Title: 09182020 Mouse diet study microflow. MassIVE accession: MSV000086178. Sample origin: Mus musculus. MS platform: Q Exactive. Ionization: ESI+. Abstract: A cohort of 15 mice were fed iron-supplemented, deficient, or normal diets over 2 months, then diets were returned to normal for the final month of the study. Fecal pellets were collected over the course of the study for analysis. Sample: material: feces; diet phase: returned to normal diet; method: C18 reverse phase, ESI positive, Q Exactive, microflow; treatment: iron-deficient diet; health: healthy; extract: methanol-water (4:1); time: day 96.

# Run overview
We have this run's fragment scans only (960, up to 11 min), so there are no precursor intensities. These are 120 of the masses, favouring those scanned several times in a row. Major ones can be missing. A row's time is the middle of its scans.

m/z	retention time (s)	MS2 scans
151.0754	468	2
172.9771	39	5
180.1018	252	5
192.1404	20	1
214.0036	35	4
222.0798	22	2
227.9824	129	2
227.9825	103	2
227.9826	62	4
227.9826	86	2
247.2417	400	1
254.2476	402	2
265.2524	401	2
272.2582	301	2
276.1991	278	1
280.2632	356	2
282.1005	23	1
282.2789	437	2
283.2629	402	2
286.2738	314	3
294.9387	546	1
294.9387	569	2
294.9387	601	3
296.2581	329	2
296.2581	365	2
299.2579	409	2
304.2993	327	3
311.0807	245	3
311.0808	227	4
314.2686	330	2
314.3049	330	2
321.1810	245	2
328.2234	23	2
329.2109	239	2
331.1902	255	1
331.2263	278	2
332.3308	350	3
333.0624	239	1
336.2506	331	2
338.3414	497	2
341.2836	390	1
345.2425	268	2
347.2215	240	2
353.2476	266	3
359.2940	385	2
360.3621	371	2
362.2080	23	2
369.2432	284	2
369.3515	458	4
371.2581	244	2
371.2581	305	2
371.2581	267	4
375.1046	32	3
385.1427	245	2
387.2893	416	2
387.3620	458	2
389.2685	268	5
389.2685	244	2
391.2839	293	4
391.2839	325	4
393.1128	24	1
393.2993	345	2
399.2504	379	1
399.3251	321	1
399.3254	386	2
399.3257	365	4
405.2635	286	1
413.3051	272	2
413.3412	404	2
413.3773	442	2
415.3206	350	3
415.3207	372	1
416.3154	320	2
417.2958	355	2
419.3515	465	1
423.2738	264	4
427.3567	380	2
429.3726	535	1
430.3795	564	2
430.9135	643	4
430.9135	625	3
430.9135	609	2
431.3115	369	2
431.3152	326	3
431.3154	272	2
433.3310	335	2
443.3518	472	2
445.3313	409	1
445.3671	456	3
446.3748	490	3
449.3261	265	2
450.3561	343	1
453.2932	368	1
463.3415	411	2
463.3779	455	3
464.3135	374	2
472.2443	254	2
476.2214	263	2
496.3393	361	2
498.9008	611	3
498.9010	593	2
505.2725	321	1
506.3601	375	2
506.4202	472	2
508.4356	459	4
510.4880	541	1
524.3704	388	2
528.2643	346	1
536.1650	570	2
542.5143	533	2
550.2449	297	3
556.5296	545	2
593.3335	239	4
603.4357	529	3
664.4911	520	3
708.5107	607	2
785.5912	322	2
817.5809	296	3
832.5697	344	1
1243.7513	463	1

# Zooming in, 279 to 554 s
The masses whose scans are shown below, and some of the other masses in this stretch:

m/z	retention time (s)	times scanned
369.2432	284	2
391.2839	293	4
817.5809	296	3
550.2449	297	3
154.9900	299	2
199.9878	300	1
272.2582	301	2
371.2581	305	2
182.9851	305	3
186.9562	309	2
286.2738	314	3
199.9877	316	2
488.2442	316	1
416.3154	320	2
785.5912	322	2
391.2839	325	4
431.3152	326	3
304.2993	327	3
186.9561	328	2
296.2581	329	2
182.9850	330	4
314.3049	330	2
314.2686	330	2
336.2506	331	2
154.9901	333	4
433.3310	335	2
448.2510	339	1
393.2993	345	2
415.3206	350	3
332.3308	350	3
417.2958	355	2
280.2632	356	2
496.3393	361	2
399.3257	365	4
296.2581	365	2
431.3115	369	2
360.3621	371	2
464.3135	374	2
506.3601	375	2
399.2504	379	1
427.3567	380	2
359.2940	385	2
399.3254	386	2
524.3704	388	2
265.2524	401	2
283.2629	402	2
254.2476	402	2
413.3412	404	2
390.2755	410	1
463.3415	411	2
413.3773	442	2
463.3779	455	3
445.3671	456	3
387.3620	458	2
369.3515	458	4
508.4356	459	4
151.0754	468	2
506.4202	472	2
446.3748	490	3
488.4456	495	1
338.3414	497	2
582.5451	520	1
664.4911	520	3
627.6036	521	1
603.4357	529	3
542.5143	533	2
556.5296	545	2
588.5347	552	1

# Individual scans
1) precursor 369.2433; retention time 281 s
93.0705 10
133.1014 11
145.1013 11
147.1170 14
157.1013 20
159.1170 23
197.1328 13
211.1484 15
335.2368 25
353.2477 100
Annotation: Ion formula C24H33O3+; adduct and structure open. May be an in-source fragment.

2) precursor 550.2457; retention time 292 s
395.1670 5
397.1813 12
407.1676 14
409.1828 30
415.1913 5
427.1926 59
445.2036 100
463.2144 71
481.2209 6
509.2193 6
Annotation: Unknown.

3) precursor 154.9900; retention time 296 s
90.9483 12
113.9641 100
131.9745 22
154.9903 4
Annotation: Reads as inorganic or metal-containing ion.

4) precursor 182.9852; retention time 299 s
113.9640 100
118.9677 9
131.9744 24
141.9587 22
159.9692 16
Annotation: Reads as inorganic or metal-containing ion.

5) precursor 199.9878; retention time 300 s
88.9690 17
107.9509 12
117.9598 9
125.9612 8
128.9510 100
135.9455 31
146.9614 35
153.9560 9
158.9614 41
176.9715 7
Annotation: Reads as inorganic or metal-containing ion.

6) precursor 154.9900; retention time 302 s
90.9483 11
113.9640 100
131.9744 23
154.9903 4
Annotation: Reads as inorganic or metal-containing ion.

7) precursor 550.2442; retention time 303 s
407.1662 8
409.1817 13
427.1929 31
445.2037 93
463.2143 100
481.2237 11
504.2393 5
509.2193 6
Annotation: Ion formula probably C26H41NNaO8S+. This ion alone may not settle the call.
Peak formulas, by exact mass: 509.2193 C24H38NaO8S+ loss of C2H3N | 504.2393 C25H39NNaO6S+ loss of CH2O2 | 481.2237 C23H38NaO7S+ loss of C3H3NO | 445.2037 C23H34NaO5S+ | 427.1929 C23H32NaO4S+

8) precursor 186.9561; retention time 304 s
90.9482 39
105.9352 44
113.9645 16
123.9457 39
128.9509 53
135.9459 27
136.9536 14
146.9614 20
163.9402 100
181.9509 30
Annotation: Reads as inorganic or metal-containing ion.

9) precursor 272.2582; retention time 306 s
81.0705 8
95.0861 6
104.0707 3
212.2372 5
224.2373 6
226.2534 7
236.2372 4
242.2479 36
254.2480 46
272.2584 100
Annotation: [M+H]+ of C16H33NO2; a weak lead is 3-dehydrohexadecasphinganine, CCCCCCCCCCCCCC(=O)C(N)CO or something close to it.
Peak formulas, by exact mass: 272.2584 precursor | 254.2480 C16H32NO+ loss of H2O | 242.2479 C15H32NO+ loss of CH2O | 236.2372 C16H30N+ loss of 2 H2O | 226.2534 C15H32N+ loss of CH2O2 | 224.2373 C15H30N+ loss of CH4O2 | 212.2372 C14H30N+ loss of C2H4O2 | 104.0707 C4H10NO2+ | 95.0861 C7H11+ | 81.0705 C6H9+

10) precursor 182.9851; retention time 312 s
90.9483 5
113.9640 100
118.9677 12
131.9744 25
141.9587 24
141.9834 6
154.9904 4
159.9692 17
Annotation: Reads as inorganic or metal-containing ion.

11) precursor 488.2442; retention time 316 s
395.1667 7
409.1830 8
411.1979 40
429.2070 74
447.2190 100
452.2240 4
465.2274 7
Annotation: Not annotated.

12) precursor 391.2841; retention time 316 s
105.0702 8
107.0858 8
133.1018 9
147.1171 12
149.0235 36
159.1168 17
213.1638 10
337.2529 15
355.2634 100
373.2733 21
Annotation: Likely 12-Ketolithocholic acid, CC(CCC(=O)O)C1CCC2C3CCC4CC(O)CCC4(C)C3CC(=O)C12C or a close isomer (C24H38O4, [M+H]+).
Peak formulas, by exact mass: 373.2733 C24H37O3+ loss of H2O | 355.2634 C24H35O2+ loss of 2 H2O | 337.2529 C24H33O+ loss of 3 H2O | 213.1638 C16H21+ | 159.1168 C12H15+ | 149.0235 C8H5O3+ | 147.1171 C11H15+ | 133.1018 C10H13+ | 107.0858 C8H11+ | 105.0702 C8H9+
Chance of each structure for C24H38O4 [M+H]+: 12-Ketolithocholic acid, CC(CCC(=O)O)C1CCC2C3CCC4CC(O)CCC4(C)C3CC(=O)C12C, p=28% | 3beta-Hydroxy-11-oxo-5beta-cholan-24-oic Acid, CC(CCC(=O)O)C1CCC2C3CCC4CC(O)CCC4(C)C3C(=O)CC12C, p=12% | 3alpha,7beta-Dihydroxy-5beta-chol-22-en-24-oic Acid, CC(C=CC(=O)O)C1CCC2C3C(O)CC4CC(O)CCC4(C)C3CCC12C, p=6% | 7beta-Hydroxy-12-oxo-5beta-cholan-24-oic Acid, CC(CCC(=O)O)C1CCC2C3C(O)CC4CCCCC4(C)C3CC(=O)C12C, p=5% | not listed, p=49%

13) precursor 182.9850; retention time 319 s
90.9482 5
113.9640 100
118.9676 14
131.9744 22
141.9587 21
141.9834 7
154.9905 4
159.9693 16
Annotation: Reads as inorganic or metal-containing ion.

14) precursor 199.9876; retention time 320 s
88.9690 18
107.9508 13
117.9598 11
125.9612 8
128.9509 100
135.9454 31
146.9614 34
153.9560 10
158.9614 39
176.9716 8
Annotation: Reads as inorganic or metal-containing ion.

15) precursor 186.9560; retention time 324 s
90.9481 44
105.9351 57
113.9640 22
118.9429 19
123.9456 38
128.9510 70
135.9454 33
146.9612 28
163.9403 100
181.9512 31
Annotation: Reads as inorganic or metal-containing ion.

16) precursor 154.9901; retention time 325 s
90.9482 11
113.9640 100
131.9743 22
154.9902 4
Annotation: Reads as inorganic or metal-containing ion.

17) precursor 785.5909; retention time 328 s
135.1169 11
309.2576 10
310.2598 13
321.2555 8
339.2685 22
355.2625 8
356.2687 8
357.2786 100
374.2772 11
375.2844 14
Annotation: Ion formula C48H81O8+; adduct and structure open. A better scan would help confirm this.
Peak formulas, by exact mass: 357.2786 C24H37O2+ | 339.2685 C24H35O+ | 309.2576 C23H33+ | 135.1169 C10H15+

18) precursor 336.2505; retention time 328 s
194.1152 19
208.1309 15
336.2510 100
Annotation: Ion C18H35NNaO3+, likely [M+Na]+ of C18H35NO3; structure open.
Peak formulas, by exact mass: 336.2510 precursor | 208.1309 C10H19NNaO2+ | 194.1152 C9H17NNaO2+
Chance of each structure for C18H35NO3 [M+Na]+: N-palmitoylglycine, CCCCCCCCCCCCCCCC(=O)NCC(=O)O, p=20% | not listed, p=80%

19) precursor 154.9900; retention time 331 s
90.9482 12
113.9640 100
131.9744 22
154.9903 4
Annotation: Reads as inorganic or metal-containing ion.

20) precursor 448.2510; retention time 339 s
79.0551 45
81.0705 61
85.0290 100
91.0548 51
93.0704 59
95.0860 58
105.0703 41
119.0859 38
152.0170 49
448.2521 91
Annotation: Ion formula probably C25H38NO4S+.
Peak formulas, by exact mass: 448.2521 precursor | 152.0170 C7H6NOS+ | 119.0859 C9H11+ | 105.0703 C8H9+ | 95.0860 C7H11+ | 93.0704 C7H9+ | 91.0548 C7H7+ | 85.0290 C4H5O2+ | 81.0705 C6H9+ | 79.0551 C6H7+

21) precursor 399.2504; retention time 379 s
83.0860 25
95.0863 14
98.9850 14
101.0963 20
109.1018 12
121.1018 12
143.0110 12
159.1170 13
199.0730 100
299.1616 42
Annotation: [M+H]+ of C18H39O7P, probably Tri(butoxyethyl)phosphate, CCCCOCCOP(=O)(OCCOCCCC)OCCOCCCC.
Peak formulas, by exact mass: 299.1616 C12H28O6P+ (piece *OP(=O)(OCCOCCCC)OCCOCCCC) | 199.0730 C6H16O5P+ | 159.1170 C12H15+ | 143.0110 C2H8O5P+ | 109.1018 C8H13+ | 101.0963 C6H13O+ (piece *CCOCCCC) | 98.9850 H4O4P+ | 95.0863 C7H11+ | 83.0860 C6H11+
Chance of each structure for C18H39O7P [M+H]+: Tri(butoxyethyl)phosphate, CCCCOCCOP(=O)(OCCOCCCC)OCCOCCCC, p=84% | not listed, p=16%

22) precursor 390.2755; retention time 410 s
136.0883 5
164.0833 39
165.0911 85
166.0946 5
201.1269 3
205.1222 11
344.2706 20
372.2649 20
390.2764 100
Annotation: Neutral losses: H2O to 372.2649, CH2O2 to 344.2706. Formula candidates: C22H36N3O3+, score 0.73. If right, neutral C22H35N3O3, [M+H]+. Under C22H36N3O3+: peaks explained: 372.2649 C22H34N3O2+, 344.2706 C21H34N3O+, 205.1222 C13H17O2+, 201.1269 C14H17O+, 165.0911 C10H13O2+.

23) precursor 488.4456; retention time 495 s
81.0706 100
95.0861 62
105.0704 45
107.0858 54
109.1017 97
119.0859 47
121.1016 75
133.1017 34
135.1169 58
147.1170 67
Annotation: Ion C32H58NO2+, likely [M+NH4]+ of C32H54O2; structure open.
Peak formulas, by exact mass: 147.1170 C11H15+ | 135.1169 C10H15+ | 133.1017 C10H13+ | 119.0859 C9H11+ | 109.1017 C8H13+ | 107.0858 C8H11+ | 105.0704 C8H9+ | 95.0861 C7H11+ | 81.0706 C6H9+

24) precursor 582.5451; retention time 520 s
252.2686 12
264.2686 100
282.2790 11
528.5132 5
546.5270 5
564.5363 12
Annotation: [M+H]+ of Cer 36:1;O3, C36H71NO4.
Peak formulas, by exact mass: 564.5363 C36H70NO3+ loss of H2O | 546.5270 C36H68NO2+ loss of 2 H2O | 528.5132 C36H66NO+ loss of 3 H2O | 282.2790 C18H36NO+ | 264.2686 C18H34N+ | 252.2686 C17H34N+

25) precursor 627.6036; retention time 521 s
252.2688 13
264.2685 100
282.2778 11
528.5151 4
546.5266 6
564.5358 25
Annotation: Ion C38H79N2O4+, likely [M+NH4]+ of C38H75NO4; structure open.
Peak formulas, by exact mass: 564.5358 C36H70NO3+ | 546.5266 C36H68NO2+ | 528.5151 C36H66NO+ | 264.2685 C18H34N+ | 252.2688 C17H34N+

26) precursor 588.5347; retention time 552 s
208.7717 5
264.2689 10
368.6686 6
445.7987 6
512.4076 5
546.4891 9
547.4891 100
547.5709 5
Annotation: Ion formula probably C38H70NO3+. Much of the strong signal is not assigned to this ion.

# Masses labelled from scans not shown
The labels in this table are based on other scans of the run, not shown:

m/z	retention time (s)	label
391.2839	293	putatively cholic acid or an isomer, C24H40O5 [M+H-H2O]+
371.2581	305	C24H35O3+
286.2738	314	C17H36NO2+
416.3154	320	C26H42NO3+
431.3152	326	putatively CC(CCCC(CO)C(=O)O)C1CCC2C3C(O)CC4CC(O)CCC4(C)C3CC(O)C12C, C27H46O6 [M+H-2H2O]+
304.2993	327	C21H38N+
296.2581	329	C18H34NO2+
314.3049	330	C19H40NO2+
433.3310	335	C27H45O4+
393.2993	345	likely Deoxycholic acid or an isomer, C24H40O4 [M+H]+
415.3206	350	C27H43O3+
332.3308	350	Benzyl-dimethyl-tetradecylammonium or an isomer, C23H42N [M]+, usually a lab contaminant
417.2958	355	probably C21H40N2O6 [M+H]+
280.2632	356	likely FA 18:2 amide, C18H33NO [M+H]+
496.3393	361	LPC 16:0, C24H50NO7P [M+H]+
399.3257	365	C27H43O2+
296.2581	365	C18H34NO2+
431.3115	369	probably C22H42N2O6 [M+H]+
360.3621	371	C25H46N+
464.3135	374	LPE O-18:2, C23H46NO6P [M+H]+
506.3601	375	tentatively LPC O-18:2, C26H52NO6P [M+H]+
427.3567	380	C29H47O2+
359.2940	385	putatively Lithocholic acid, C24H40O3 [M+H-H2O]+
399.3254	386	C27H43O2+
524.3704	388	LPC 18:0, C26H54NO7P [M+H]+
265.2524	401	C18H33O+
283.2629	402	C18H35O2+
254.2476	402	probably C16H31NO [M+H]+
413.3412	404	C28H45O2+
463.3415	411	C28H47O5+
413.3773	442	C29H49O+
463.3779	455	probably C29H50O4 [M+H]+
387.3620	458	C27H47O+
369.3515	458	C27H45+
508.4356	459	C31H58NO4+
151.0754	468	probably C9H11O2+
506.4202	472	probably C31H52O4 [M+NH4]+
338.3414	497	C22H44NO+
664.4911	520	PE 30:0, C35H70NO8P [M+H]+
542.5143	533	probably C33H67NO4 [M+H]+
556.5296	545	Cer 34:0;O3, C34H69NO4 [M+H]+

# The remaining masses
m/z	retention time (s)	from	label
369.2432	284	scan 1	probably C24H33O3+
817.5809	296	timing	probably [2M+H]+ of the molecule that gives 391.2839 (putatively cholic acid or an isomer)
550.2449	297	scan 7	tentatively C26H41NNaO8S+
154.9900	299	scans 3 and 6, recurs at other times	probably an inorganic or metal-containing ion (perhaps background, or a peak's tail)
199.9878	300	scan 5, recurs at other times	probably an inorganic or metal-containing ion (perhaps background, or a peak's tail)
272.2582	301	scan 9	tentatively 3-dehydrohexadecasphinganine or an isomer, C16H33NO2 [M+H]+
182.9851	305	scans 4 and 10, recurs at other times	probably an inorganic or metal-containing ion (perhaps background, or a peak's tail)
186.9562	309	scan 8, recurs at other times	probably an inorganic or metal-containing ion (perhaps background, or a peak's tail)
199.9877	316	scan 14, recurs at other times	probably an inorganic or metal-containing ion (perhaps background, or a peak's tail)
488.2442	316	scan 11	not assigned
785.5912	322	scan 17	probably C48H81O8+
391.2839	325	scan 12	likely 12-Ketolithocholic acid or an isomer, C24H38O4 [M+H]+
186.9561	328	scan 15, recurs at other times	probably an inorganic or metal-containing ion (perhaps background, or a peak's tail)
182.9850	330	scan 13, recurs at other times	probably an inorganic or metal-containing ion (perhaps background, or a peak's tail)
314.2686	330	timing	probably [M+H]+ of the molecule that gives 336.2506 (C18H35NO3)
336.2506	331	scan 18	probably C18H35NO3 [M+Na]+
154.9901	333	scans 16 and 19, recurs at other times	probably an inorganic or metal-containing ion (perhaps background, or a peak's tail)
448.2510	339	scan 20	tentatively C25H38NO4S+
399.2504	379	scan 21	likely Tri(butoxyethyl)phosphate, C18H39O7P [M+H]+, usually a lab contaminant
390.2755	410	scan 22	not assigned
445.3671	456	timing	probably [M+H-H2O]+ of the molecule that gives 463.3779 (C29H50O4)
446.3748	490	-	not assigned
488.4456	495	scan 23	probably C32H54O2 [M+NH4]+
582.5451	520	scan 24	Cer 36:1;O3, C36H71NO4 [M+H]+
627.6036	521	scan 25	probably C38H75NO4 [M+NH4]+
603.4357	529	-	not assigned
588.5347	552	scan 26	tentatively C38H70NO3+ (the spectrum may be mixed)

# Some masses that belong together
- At 293 s, 2 masses probably come from one molecule, putatively cholic acid or an isomer (C24H40O5): 391.2839 [M+H-H2O]+ and 817.5809 [2M+H]+.
- At 331 s, 2 masses probably come from one molecule, C18H35NO3: 336.2506 [M+Na]+ and 314.2686 [M+H]+.
- At 455 s, 2 masses probably come from one molecule, C29H50O4: 463.3779 [M+H]+ and 445.3671 [M+H-H2O]+.